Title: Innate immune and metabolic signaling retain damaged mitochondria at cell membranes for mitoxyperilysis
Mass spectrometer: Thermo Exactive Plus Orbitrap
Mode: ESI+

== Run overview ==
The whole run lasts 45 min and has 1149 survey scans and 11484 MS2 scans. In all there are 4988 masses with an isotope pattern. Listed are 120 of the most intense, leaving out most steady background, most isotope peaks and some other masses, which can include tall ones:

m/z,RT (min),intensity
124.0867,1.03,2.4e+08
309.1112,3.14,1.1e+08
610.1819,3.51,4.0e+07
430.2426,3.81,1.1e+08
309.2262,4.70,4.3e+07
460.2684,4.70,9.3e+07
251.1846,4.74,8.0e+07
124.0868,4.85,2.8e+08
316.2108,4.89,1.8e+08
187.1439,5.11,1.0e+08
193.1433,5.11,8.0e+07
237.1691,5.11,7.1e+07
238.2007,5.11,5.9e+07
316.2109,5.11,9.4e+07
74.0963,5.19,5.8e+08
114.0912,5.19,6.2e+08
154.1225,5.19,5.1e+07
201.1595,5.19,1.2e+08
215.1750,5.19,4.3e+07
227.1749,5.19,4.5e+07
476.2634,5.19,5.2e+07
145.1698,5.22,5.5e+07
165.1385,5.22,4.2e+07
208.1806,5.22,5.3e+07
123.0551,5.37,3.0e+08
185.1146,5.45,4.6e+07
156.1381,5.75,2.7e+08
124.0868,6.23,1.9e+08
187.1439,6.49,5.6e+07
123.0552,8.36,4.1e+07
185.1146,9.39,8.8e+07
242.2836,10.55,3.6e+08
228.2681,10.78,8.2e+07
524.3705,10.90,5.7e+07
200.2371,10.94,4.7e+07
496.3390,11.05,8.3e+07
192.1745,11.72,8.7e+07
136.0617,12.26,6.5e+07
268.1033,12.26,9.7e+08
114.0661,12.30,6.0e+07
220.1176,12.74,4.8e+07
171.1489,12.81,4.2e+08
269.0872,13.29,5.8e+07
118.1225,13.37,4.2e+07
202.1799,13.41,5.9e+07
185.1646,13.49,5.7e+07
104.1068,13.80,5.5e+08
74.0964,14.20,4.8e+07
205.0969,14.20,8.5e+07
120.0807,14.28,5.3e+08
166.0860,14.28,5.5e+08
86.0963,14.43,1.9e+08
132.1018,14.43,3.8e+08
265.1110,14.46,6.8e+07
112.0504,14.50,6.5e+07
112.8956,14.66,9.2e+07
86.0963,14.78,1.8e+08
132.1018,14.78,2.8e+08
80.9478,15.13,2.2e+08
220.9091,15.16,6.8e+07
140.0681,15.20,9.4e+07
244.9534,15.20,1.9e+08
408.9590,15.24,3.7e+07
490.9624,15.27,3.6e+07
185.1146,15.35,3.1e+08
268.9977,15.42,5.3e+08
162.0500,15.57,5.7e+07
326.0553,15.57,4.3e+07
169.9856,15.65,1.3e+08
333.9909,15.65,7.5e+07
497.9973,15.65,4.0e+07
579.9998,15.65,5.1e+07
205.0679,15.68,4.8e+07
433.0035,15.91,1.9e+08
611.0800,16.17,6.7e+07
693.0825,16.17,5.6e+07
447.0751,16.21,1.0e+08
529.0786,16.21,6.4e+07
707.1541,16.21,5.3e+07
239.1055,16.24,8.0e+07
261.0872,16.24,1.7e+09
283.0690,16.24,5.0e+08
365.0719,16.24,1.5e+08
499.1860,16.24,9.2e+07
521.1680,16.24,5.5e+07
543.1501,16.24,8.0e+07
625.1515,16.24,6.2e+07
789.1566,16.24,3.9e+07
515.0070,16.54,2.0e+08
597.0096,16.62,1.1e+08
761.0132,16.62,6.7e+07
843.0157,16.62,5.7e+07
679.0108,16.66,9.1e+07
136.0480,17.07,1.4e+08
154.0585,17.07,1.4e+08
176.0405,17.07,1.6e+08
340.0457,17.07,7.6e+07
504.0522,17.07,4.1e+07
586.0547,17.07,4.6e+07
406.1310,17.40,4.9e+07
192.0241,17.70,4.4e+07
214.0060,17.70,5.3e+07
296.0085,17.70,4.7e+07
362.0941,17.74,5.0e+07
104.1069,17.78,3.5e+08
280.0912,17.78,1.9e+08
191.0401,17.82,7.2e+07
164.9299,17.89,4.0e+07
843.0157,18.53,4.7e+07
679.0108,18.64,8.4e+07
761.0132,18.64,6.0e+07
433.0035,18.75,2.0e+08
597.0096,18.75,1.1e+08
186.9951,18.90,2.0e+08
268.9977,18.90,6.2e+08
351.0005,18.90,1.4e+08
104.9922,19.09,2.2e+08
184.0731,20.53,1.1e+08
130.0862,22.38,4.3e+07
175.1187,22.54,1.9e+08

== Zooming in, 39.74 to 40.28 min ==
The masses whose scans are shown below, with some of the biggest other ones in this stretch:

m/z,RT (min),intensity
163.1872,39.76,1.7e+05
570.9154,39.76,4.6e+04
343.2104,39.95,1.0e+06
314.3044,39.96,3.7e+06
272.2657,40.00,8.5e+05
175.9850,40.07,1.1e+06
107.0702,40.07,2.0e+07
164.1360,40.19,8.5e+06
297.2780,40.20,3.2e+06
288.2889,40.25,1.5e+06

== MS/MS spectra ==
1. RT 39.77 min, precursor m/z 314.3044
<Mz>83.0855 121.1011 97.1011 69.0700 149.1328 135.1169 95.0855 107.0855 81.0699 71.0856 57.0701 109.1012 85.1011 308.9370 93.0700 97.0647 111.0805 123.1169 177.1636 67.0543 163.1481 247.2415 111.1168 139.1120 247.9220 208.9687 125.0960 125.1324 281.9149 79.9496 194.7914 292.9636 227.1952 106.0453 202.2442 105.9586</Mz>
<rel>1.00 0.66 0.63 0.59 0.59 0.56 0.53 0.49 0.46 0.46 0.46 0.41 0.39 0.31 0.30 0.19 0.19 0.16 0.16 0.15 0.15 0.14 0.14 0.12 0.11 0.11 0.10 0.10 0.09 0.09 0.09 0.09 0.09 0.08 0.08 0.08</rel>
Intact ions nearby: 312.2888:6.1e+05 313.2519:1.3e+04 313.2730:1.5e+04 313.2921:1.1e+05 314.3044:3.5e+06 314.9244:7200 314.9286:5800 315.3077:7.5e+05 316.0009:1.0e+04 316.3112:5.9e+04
C19H40NO2+; most likely C19H36O2 as [M+NH4]+. No structure assigned.
Assigned peaks:
247.2415 C18H31+
163.1481 C12H19+
149.1328 C11H17+
139.1120 C9H15O+
135.1169 C10H15+
125.1324 C9H17+
125.0960 C8H13O+
123.1169 C9H15+
121.1011 C9H13+
111.1168 C8H15+
111.0805 C7H11O+
109.1012 C8H13+
107.0855 C8H11+
97.1011 C7H13+
97.0647 C6H9O+
95.0855 C7H11+
93.0700 C7H9+
85.1011 C6H13+
83.0855 C6H11+
81.0699 C6H9+
71.0856 C5H11+
69.0700 C5H9+
67.0543 C5H7+
57.0701 C4H9+

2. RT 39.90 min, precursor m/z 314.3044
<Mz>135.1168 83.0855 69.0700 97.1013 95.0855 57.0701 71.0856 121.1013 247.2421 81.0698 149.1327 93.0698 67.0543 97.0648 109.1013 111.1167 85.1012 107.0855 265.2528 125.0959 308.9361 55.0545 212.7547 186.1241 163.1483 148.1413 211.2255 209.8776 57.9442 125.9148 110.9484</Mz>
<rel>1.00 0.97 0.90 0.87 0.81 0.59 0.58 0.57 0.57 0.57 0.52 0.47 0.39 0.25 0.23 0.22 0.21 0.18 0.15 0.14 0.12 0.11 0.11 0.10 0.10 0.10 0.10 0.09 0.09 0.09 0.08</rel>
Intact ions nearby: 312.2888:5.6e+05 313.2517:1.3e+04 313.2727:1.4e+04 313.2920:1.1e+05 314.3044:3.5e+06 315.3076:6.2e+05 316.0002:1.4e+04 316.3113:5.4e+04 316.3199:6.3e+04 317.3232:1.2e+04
C19H40NO2+; most likely C19H36O2 as [M+NH4]+. No structure assigned. Class: Fatty Acyls.
Assigned peaks:
265.2528 C18H33O+
247.2421 C18H31+
163.1483 C12H19+
149.1327 C11H17+
135.1168 C10H15+
125.0959 C8H13O+
121.1013 C9H13+
111.1167 C8H15+
109.1013 C8H13+
107.0855 C8H11+
97.1013 C7H13+
97.0648 C6H9O+
95.0855 C7H11+
93.0698 C7H9+
85.1012 C6H13+
83.0855 C6H11+
81.0698 C6H9+
71.0856 C5H11+
69.0700 C5H9+
67.0543 C5H7+
57.0701 C4H9+
55.0545 C4H7+

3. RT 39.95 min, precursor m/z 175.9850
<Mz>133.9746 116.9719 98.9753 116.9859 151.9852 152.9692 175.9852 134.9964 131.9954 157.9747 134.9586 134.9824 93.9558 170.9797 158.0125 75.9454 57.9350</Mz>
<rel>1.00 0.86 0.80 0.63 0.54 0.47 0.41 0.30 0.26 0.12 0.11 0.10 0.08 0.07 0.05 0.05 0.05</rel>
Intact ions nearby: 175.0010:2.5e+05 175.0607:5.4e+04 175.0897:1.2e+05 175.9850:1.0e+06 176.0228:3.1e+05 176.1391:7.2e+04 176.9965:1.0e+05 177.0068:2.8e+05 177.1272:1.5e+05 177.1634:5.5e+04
Reads as inorganic or metal-containing ion.

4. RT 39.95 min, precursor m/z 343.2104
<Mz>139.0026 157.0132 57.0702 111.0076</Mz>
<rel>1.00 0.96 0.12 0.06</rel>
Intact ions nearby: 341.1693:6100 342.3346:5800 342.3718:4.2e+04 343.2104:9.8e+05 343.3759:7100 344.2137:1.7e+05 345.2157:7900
Tentatively tributyl (Z)-prop-1-ene-1,2,3-tricarboxylate, CCCCOC(=O)C=C(CC(=O)OCCCC)C(=O)OCCCC or a related isomer (C18H30O6, [M+H]+). Class: Carboxylic acids and derivatives.
Assigned peaks:
157.0132 C6H5O5+
111.0076 C5H3O3+
57.0702 C4H9+

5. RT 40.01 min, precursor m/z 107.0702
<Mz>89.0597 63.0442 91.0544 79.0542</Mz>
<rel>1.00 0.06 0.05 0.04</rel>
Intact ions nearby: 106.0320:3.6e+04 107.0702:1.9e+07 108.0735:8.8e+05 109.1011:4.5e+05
Likely Diethylene glycol, OCCOCCO (C4H10O3, [M+H]+).
Assigned peaks:
89.0597 C4H9O2+ (loss of H2O)
63.0442 C2H7O2+ (loss of C2H4O)
Possible structures for C4H10O3 [M+H]+ (probability):
0.71 Diethylene glycol, OCCOCCO
0.29 something else

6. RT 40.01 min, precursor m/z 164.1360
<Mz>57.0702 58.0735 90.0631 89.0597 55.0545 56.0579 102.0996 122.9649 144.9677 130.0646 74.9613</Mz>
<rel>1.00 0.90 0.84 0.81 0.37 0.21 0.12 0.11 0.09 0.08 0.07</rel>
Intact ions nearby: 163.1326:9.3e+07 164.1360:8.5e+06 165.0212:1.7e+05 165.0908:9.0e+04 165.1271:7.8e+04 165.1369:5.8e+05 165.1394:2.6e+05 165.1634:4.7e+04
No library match. No confident formula.

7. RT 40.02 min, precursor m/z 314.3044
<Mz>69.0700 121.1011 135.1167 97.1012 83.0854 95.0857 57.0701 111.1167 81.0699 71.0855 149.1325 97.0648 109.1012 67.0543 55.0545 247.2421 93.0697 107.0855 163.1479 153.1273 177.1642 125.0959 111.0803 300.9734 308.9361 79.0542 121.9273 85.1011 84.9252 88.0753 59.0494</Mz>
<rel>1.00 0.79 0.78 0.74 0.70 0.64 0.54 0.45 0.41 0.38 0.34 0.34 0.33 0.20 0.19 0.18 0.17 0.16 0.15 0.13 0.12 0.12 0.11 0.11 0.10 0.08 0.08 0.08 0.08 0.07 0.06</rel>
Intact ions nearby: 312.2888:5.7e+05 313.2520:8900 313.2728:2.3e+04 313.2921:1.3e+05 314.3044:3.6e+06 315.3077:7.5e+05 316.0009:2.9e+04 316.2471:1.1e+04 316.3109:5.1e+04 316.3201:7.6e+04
C19H40NO2+; most likely C19H36O2 as [M+NH4]+. No structure assigned.
Assigned peaks:
247.2421 C18H31+
163.1479 C12H19+
153.1273 C10H17O+
149.1325 C11H17+
135.1167 C10H15+
125.0959 C8H13O+
121.1011 C9H13+
111.1167 C8H15+
111.0803 C7H11O+
109.1012 C8H13+
107.0855 C8H11+
97.1012 C7H13+
97.0648 C6H9O+
95.0857 C7H11+
93.0697 C7H9+
85.1011 C6H13+
83.0854 C6H11+
81.0699 C6H9+
79.0542 C6H7+
71.0855 C5H11+
69.0700 C5H9+
67.0543 C5H7+
59.0494 C3H7O+
57.0701 C4H9+
55.0545 C4H7+

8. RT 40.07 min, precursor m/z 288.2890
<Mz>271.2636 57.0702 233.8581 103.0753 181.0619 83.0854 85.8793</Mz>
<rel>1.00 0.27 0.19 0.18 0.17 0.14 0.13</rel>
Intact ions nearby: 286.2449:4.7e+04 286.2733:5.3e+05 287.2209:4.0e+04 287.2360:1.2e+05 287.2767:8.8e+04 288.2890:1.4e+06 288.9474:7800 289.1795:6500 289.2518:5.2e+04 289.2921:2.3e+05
Tentatively FA 17:0, CCCCCCCCCCCCCCCCC(=O)O or a related isomer (C17H34O2, [M+NH4]+).
Assigned peaks:
271.2636 C17H35O2+ (loss of NH3)
103.0753 C5H11O2+
83.0854 C6H11+
57.0702 C4H9+

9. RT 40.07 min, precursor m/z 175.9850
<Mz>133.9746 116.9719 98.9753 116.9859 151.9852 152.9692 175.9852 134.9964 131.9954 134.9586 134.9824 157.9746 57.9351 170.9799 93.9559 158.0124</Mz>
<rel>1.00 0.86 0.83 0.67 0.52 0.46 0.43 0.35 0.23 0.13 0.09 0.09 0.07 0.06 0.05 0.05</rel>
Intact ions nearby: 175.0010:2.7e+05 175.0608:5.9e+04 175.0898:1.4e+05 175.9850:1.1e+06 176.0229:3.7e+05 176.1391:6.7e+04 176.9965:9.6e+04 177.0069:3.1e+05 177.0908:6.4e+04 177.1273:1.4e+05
Reads as inorganic or metal-containing ion.

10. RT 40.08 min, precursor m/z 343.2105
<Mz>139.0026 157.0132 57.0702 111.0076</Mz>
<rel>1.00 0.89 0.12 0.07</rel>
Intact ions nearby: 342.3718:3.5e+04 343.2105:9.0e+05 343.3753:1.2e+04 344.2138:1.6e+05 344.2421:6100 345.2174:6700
Tentatively tributyl (Z)-prop-1-ene-1,2,3-tricarboxylate, CCCCOC(=O)C=C(CC(=O)OCCCC)C(=O)OCCCC or a related isomer (C18H30O6, [M+H]+).
Assigned peaks:
157.0132 C6H5O5+
111.0076 C5H3O3+
57.0702 C4H9+

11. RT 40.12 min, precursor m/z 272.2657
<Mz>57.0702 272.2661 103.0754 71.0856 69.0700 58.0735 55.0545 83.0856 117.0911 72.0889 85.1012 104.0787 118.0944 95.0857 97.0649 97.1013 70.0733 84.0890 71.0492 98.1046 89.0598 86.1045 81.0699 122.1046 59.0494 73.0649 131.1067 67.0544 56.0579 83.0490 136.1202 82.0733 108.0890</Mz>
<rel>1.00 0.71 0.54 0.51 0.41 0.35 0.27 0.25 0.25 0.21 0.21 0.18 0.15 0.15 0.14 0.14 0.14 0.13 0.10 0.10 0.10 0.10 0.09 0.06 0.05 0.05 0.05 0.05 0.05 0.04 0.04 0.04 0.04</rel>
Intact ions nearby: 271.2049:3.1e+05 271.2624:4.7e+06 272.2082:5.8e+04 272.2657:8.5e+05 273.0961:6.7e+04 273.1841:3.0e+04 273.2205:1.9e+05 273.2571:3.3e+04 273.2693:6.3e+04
C17H35O2+; most likely C17H34O2 as [M+H]+. No structure assigned. What was isolated is the M+1 isotope of that ion.

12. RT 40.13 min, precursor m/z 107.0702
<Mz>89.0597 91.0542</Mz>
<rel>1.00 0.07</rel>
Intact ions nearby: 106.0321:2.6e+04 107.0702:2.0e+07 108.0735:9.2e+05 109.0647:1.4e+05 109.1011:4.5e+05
Likely Diethylene glycol, OCCOCCO (C4H10O3, [M+H]+).
Assigned peaks:
89.0597 C4H9O2+ (loss of H2O)
Possible structures for C4H10O3 [M+H]+ (probability):
0.71 Diethylene glycol, OCCOCCO
0.29 something else

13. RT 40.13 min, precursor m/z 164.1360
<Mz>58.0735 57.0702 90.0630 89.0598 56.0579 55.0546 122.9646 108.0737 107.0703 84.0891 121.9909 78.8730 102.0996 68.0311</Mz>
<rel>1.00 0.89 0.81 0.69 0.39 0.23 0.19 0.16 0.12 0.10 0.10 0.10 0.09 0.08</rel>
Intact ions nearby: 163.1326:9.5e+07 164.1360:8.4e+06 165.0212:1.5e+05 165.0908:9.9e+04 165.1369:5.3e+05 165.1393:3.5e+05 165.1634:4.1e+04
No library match. No confident formula. Mass differences fit C4H8 to 108.0737.

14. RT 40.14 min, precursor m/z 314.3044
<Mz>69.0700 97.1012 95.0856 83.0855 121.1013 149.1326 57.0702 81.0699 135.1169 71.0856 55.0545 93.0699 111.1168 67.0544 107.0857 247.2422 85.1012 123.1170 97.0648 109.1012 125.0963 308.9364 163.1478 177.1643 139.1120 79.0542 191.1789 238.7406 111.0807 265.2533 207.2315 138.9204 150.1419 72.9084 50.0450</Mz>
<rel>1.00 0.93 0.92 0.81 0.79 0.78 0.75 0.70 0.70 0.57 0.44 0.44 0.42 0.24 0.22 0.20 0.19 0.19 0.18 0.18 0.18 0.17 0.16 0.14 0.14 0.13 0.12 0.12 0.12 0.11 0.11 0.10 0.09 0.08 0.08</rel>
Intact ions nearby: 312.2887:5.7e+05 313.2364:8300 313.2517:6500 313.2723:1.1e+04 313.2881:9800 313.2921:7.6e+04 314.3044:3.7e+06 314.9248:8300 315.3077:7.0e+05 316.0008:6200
C19H40NO2+; most likely C19H36O2 as [M+NH4]+. No structure assigned.
Assigned peaks:
265.2533 C18H33O+
247.2422 C18H31+
163.1478 C12H19+
149.1326 C11H17+
139.1120 C9H15O+
135.1169 C10H15+
125.0963 C8H13O+
123.1170 C9H15+
121.1013 C9H13+
111.1168 C8H15+
111.0807 C7H11O+
109.1012 C8H13+
107.0857 C8H11+
97.1012 C7H13+
97.0648 C6H9O+
95.0856 C7H11+
93.0699 C7H9+
85.1012 C6H13+
83.0855 C6H11+
81.0699 C6H9+
79.0542 C6H7+
71.0856 C5H11+
69.0700 C5H9+
67.0544 C5H7+
57.0702 C4H9+
55.0545 C4H7+

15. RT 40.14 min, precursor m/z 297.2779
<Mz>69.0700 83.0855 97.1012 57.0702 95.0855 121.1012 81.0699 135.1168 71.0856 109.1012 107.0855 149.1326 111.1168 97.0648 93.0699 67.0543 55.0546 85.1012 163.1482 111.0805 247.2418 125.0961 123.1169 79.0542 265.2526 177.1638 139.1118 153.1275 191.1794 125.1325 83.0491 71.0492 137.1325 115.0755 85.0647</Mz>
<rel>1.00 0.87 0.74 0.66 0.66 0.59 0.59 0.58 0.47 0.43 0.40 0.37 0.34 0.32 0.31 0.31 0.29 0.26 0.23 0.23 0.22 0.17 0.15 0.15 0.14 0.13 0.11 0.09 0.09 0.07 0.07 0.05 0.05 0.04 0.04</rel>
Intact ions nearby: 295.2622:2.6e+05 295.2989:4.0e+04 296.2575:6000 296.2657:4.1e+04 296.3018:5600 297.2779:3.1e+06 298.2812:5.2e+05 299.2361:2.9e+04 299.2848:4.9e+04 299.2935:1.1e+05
Tentatively the lipid FA 18:1 methyl ester (C19H36O2, [M+H]+).
Assigned peaks:
265.2526 C18H33O+ (loss of CH4O)
247.2418 C18H31+
163.1482 C12H19+
153.1275 C10H17O+
149.1326 C11H17+
139.1118 C9H15O+
137.1325 C10H17+
135.1168 C10H15+
125.1325 C9H17+
125.0961 C8H13O+
123.1169 C9H15+
121.1012 C9H13+
115.0755 C6H11O2+
111.1168 C8H15+
111.0805 C7H11O+
109.1012 C8H13+
107.0855 C8H11+
97.1012 C7H13+
97.0648 C6H9O+
95.0855 C7H11+
93.0699 C7H9+
85.1012 C6H13+
85.0647 C5H9O+
83.0855 C6H11+
83.0491 C5H7O+
81.0699 C6H9+
79.0542 C6H7+
71.0856 C5H11+
71.0492 C4H7O+
69.0700 C5H9+
67.0543 C5H7+
57.0702 C4H9+
55.0546 C4H7+

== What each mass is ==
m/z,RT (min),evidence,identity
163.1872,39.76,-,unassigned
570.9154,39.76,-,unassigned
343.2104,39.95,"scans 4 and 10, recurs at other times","tentatively tributyl (Z)-prop-1-ene-1,2,3-tricarboxylate or an isomer, C18H30O6 [M+H]+, usually a lab contaminant (perhaps background, or a peak's tail)"
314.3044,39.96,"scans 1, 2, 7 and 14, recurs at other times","probably C19H36O2 [M+NH4]+ (perhaps background, or a peak's tail)"
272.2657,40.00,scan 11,perhaps an isotope peak of C17H35O2+
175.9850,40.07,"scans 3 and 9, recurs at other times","probably an inorganic or metal-containing ion (perhaps background, or a peak's tail)"
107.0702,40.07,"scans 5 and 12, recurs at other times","likely Diethylene glycol, C4H10O3 [M+H]+, usually a lab contaminant (perhaps background, or a peak's tail)"
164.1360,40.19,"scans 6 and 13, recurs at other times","unassigned (perhaps background, or a peak's tail)"
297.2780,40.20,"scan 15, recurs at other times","tentatively FA 18:1 methyl ester, C19H36O2 [M+H]+ (perhaps background, or a peak's tail)"
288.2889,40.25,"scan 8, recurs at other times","tentatively FA 17:0 or an isomer, C17H34O2 [M+NH4]+ (perhaps background, or a peak's tail)"